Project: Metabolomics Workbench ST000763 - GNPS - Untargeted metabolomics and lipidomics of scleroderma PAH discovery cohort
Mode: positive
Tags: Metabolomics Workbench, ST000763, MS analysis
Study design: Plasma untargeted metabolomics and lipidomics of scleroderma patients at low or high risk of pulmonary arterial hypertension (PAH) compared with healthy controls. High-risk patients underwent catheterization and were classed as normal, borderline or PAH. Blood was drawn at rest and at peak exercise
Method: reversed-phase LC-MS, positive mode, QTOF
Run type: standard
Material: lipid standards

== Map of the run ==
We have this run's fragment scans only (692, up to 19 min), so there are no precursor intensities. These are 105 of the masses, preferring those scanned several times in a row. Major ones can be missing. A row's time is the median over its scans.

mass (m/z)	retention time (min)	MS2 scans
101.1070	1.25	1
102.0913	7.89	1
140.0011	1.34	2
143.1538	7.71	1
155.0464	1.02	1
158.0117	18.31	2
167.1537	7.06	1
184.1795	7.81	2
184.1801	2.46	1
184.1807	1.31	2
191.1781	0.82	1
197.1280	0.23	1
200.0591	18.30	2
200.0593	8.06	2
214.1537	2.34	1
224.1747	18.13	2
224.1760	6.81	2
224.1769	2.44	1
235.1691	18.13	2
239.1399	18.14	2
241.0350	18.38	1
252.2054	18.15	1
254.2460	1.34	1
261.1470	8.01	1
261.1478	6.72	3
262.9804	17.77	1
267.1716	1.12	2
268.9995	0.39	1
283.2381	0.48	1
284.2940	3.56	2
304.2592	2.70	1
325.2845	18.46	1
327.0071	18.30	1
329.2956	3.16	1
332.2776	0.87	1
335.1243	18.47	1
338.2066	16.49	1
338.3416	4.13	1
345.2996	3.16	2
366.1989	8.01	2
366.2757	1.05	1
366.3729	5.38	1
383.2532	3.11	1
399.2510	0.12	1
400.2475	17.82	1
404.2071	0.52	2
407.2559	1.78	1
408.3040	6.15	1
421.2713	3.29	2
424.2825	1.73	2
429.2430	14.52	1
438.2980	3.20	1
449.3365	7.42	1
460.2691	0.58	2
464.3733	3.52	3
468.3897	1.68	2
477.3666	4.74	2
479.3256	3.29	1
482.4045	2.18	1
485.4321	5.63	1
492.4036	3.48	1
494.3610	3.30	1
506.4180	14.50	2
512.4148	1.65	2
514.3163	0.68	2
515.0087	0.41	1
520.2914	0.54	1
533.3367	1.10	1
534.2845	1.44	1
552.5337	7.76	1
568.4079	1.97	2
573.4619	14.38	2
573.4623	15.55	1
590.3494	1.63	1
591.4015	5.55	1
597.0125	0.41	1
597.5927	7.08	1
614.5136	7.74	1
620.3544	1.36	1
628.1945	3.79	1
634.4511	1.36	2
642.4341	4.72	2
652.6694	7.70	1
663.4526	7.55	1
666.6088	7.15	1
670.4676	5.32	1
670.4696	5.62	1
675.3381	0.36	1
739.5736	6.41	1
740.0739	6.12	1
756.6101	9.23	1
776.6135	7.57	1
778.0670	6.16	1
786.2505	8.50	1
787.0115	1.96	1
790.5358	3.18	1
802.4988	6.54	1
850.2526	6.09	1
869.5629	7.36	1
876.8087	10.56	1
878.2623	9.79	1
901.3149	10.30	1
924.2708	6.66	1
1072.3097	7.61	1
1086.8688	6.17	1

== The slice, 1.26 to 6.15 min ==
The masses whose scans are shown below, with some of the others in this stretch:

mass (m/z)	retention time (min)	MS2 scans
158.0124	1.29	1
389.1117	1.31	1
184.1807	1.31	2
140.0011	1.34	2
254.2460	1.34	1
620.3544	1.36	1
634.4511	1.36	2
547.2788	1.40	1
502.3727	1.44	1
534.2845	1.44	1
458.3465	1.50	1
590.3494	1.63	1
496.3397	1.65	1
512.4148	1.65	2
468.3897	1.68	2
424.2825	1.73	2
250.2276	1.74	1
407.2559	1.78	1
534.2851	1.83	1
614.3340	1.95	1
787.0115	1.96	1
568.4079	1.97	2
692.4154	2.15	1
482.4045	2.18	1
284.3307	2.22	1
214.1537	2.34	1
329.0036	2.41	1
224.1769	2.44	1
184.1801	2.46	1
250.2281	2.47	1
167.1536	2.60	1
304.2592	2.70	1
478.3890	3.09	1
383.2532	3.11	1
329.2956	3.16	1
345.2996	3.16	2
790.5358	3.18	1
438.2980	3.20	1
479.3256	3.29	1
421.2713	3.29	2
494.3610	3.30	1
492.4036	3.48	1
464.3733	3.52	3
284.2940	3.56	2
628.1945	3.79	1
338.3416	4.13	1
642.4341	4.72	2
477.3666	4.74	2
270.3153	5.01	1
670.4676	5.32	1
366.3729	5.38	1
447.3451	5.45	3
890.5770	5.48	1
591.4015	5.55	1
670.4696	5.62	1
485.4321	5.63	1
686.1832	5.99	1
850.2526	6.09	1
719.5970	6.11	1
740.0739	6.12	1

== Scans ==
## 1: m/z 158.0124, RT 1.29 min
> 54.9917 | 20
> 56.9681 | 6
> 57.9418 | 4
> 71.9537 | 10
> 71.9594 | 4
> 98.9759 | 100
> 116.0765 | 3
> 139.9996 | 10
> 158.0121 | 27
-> Likely inorganic or metal-containing ion. Estimated probability 0.80.

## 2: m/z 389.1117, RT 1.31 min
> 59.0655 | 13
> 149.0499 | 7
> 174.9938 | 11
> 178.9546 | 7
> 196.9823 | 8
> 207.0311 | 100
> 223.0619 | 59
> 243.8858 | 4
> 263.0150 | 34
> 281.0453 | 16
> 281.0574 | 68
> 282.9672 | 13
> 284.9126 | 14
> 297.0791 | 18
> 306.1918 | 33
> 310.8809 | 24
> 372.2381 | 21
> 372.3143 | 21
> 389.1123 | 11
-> Likely siloxane background ion. A better scan would help confirm this. Estimated probability 0.93.

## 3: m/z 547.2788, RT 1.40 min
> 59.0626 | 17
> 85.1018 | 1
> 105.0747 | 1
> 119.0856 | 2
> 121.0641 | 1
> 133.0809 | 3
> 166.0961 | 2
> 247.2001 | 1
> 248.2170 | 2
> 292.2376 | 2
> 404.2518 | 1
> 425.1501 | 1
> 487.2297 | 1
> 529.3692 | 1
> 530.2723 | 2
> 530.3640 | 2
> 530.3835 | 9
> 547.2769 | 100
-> Small ions: 119.0856 C9H11+, 85.1018 C6H13+.

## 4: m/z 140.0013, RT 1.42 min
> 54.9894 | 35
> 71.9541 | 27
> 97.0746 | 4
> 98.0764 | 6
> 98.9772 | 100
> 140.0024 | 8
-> Likely inorganic or metal-containing ion. Estimated probability 0.80.

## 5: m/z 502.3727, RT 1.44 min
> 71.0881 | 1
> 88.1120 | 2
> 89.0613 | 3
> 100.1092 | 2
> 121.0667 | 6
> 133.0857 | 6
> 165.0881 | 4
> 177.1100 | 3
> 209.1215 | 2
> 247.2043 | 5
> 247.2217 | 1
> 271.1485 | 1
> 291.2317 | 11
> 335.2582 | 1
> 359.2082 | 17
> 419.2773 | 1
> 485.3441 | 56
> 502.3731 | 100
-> Ion C27H52NO7+, likely [M+NH4]+ of C27H48O7; structure open. Estimated probability 0.90. Class: Benzene and substituted derivatives.
Structure candidates for C27H48O7 [M+NH4]+, most likely first:
  CCCCCCC(C)(C)c1ccc(OCCOCCOCCOCCOCCOCCO)cc1: 0.13
  CCCCCCCCCc1ccc(OCCOCCOCCOCCOCCOCCO)cc1: 0.12
  not listed: 0.75
Peak formulas, by exact mass:
  502.3731 precursor
  485.3441 C27H49O7+ (NH3 lost)
  359.2082 C18H31O7+
  247.2043 C17H27O+

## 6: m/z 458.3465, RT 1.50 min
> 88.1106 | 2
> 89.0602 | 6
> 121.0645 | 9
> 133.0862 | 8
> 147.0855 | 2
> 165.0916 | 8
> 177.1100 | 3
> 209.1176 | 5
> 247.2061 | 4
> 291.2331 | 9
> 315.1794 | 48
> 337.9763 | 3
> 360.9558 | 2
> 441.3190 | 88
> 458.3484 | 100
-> Ion C25H48NO6+, likely [M+NH4]+ of C25H44O6; structure open. Estimated probability 0.99. Class: Benzene and substituted derivatives.
Structure candidates for C25H44O6 [M+NH4]+, most likely first:
  CCCCCCC(C)(C)c1ccc(OCCOCCOCCOCCOCCO)cc1: 0.50
  CCCCCCCCCc1ccc(OCCOCCOCCOCCOCCO)cc1: 0.06
  CCC(C)CCC(CC)c1ccc(OCCOCCOCCOCCOCCO)cc1: 0.04
  CCCCCC(C)(CC)c1ccc(OCCOCCOCCOCCOCCO)cc1: 0.04
  not listed: 0.36
Peak formulas, by exact mass:
  458.3484 precursor
  441.3190 C25H45O6+ (NH3 lost)
  315.1794 C16H27O6+
  247.2061 C17H27O+
  209.1176 C12H17O3+
  165.0916 C10H13O2+
  121.0645 C8H9O+

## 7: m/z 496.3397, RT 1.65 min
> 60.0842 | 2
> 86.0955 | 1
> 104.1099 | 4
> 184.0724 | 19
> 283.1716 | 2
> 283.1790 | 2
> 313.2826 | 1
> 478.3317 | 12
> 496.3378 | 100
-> Composition C24H51NO7P+; not identified further. Estimated probability 1.00. Class: Glycerophospholipids.
Peak formulas, by exact mass:
  496.3378 precursor
  478.3317 C24H49NO6P+ (H2O lost)
  184.0724 C5H15NO4P+
  86.0955 C5H12N+

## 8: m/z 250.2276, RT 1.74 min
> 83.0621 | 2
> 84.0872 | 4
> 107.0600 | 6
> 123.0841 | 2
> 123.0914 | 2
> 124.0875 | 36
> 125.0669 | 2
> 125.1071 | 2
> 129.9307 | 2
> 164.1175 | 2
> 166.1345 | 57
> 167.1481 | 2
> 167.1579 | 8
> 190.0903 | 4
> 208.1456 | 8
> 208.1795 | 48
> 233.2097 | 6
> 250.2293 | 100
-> Ion C15H28N3+, likely [M+H]+ of C15H27N3; structure open. Estimated probability 0.85.
Peak formulas, by exact mass:
  250.2293 precursor
  208.1795 C12H22N3+ (C3H6 lost)
  166.1345 C9H16N3+ (C6H12 lost)
  124.0875 C6H10N3+
  107.0600 C6H7N2+

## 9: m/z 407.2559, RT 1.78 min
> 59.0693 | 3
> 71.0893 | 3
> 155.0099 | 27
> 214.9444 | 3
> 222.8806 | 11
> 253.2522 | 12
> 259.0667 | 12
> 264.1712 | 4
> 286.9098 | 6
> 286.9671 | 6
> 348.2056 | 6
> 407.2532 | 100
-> Tentative composition C20H40O6P+. Estimated probability 0.63. Class: Glycerophospholipids.
Structure candidates for C20H39O6P [M+H]+, most likely first:
  CCCCCCCCCCCCCCCCC(=O)OCC1COP(=O)(O)O1: 0.46
  not listed: 0.54
Peak formulas, by exact mass:
  407.2532 precursor
  253.2522 C17H33O+
  155.0099 C3H8O5P+

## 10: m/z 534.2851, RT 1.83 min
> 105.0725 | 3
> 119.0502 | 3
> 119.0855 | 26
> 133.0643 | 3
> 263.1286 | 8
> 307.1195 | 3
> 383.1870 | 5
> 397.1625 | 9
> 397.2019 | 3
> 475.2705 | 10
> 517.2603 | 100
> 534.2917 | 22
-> Ranked ion formulas (unconfirmed): C24H44N3O8S+, score 0.29. Losses from the precursor: NH3 to 517.2603. Small ions: 119.0855 C9H11+.

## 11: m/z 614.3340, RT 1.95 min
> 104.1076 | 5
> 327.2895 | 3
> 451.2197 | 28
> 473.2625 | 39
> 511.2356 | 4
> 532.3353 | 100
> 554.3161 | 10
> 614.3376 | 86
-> Losses from the precursor: C2H4O2 to 554.3161. Small ions: 104.1076 C5H14NO+.

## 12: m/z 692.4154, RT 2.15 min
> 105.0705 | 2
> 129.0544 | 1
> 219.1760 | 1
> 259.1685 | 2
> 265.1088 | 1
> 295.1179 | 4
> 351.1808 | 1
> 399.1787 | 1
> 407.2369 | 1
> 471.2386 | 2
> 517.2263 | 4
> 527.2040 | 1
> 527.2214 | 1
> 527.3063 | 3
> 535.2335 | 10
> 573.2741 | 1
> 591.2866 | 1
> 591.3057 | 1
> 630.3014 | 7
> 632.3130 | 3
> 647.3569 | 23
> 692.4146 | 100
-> Losses from the precursor: C2H7N to 647.3569. Small ions: 105.0705 C8H9+.

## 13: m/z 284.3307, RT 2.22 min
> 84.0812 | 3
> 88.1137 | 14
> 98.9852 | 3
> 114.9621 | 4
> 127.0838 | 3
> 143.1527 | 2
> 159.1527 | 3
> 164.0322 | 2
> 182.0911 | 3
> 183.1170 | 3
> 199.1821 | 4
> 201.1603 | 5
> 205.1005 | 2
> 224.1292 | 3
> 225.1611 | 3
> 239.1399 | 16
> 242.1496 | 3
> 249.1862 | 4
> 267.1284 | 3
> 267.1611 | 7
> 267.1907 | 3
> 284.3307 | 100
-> Tentative composition C19H42N+.

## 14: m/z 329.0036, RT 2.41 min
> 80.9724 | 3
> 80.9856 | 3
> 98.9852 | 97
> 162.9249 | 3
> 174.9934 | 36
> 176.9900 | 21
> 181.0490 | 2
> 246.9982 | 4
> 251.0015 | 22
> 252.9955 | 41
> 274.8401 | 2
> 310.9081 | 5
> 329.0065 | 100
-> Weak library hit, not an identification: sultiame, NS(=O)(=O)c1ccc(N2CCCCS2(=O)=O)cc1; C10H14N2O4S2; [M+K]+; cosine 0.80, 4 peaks.

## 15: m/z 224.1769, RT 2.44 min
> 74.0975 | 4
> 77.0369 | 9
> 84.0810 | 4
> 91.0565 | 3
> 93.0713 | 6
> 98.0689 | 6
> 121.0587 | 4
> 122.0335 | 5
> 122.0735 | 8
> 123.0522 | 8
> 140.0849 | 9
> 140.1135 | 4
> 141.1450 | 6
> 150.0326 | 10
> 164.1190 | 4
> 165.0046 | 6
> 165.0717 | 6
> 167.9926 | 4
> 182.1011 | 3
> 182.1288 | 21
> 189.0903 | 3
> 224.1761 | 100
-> Small ions: 84.0810 C5H10N+, 74.0975 C4H12N+. Possible markers: 84.0810 (lysine or pipecolate immonium).

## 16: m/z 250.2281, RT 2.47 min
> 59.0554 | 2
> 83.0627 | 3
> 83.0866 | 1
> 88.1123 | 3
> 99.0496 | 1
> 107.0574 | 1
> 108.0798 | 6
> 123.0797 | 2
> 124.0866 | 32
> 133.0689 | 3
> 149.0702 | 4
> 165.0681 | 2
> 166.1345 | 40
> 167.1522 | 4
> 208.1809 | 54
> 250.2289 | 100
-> Ion C15H28N3+, likely [M+H]+ of C15H27N3; structure open. Estimated probability 0.86.
Peak formulas, by exact mass:
  250.2289 precursor
  208.1809 C12H22N3+ (C3H6 lost)
  166.1345 C9H16N3+ (C6H12 lost)
  124.0866 C6H10N3+
  108.0798 C7H10N+
  88.1123 C5H14N+

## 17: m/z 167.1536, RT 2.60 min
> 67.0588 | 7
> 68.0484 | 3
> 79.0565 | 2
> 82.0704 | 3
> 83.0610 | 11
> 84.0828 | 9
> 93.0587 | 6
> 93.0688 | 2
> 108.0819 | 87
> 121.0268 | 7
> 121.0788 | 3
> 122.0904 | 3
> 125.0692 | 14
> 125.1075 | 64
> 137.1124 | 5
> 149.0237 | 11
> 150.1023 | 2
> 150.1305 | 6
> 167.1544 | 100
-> Ranked ion formulas (unconfirmed): C10H19N2+, score 0.77. Top candidate: [M+H]+ of C10H18N2. Assuming C10H19N2+: assigned product ions: 125.1075 C7H13N2+, 108.0819 C7H10N+, 83.0610 C4H7N2+. Losses from the precursor: C3H6 to 125.1075.

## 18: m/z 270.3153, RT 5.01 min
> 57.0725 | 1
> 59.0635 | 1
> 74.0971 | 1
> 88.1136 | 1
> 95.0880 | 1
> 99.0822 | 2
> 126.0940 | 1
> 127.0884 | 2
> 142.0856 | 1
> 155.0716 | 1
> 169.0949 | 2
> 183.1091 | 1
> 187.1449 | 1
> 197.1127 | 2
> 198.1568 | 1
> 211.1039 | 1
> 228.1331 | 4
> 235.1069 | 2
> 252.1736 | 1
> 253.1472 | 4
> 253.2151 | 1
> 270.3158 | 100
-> Tentative composition C18H40N+.

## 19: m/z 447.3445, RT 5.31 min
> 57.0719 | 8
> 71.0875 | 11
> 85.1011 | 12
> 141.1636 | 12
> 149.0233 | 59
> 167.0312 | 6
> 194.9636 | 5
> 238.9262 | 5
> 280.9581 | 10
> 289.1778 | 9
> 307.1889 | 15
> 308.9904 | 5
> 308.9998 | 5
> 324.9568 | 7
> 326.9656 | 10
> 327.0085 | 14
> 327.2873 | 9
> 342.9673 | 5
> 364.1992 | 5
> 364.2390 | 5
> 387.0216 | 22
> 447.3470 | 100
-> Composition C28H47O4+; not identified further. Estimated probability 0.98. Class: Benzene and substituted derivatives.
Peak formulas, by exact mass:
  447.3470 precursor
  327.2873 C20H39O3+
  307.1889 C18H27O4+
  289.1778 C18H25O3+
  149.0233 C8H5O3+
  141.1636 C10H21+
  85.1011 C6H13+

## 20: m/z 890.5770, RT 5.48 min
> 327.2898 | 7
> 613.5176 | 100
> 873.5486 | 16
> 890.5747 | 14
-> Ion C46H85NO13P+, likely [M+NH4]+ of C46H81O13P; structure open. Estimated probability 0.99. Class: Glycerophospholipids.
Peak formulas, by exact mass:
  890.5747 precursor
  873.5486 C46H82O13P+ (NH3 lost)
  613.5176 C40H69O4+
  327.2898 C20H39O3+

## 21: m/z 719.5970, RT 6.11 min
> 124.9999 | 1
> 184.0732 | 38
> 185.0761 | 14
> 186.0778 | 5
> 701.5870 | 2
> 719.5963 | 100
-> Tentatively the lipid SM 35:1;O2 (C40H81N2O6P, [M+H]+). What was isolated is the M+2 isotope of that ion. Estimated probability 0.54.

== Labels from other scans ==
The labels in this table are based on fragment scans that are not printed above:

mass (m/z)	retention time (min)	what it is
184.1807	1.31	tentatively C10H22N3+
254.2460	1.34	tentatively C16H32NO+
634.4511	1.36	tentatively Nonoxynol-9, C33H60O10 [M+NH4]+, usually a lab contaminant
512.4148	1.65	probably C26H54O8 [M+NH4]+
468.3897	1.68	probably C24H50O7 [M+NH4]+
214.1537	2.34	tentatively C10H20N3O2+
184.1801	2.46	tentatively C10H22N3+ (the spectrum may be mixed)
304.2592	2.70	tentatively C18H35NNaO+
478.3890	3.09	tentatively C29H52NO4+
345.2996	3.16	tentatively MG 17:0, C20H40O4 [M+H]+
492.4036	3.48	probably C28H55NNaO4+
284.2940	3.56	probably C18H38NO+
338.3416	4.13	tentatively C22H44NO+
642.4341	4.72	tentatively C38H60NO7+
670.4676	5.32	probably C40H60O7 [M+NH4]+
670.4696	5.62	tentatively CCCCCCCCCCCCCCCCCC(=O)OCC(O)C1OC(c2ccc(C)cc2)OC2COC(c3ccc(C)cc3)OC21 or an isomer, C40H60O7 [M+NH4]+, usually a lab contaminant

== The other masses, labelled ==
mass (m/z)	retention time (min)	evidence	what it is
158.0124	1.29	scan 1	probably an inorganic or metal-containing ion
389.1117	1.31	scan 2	probably a siloxane background ion
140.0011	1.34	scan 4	probably an inorganic or metal-containing ion
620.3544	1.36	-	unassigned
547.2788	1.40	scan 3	unassigned
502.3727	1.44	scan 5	probably C27H48O7 [M+NH4]+
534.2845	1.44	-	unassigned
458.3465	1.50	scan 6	probably C25H44O6 [M+NH4]+
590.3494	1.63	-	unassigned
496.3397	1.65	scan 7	C24H51NO7P+
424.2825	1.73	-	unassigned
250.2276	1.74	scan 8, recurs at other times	probably C15H27N3 [M+H]+ (perhaps background, or a peak's tail)
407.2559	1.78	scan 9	tentatively C20H40O6P+
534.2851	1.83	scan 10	unassigned
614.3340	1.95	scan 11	unassigned
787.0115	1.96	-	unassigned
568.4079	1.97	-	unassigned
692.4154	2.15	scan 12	unassigned
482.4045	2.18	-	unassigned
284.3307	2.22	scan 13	tentatively C19H42N+
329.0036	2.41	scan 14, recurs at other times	unassigned (perhaps background, or a peak's tail)
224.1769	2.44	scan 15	unassigned
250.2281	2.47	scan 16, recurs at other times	probably C15H27N3 [M+H]+ (perhaps background, or a peak's tail)
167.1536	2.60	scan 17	unassigned
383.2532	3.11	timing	probably [M+K]+ of the molecule that gives 345.2996 (tentatively MG 17:0)
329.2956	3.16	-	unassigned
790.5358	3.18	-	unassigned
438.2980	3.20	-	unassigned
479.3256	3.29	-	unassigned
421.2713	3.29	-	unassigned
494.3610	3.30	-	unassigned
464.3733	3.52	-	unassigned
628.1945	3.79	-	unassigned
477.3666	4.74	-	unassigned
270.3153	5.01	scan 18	tentatively C18H40N+
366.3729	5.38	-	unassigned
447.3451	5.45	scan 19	C28H47O4+
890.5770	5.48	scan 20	probably C46H81O13P [M+NH4]+
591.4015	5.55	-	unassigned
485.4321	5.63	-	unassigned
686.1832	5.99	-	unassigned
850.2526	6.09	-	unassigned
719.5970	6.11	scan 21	perhaps an isotope peak of C40H82N2O6P+
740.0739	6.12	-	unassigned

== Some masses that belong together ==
- At 3.16 min, 2 masses probably come from one molecule, tentatively MG 17:0 (C20H40O4): 345.2996 [M+H]+ and 383.2532 [M+K]+.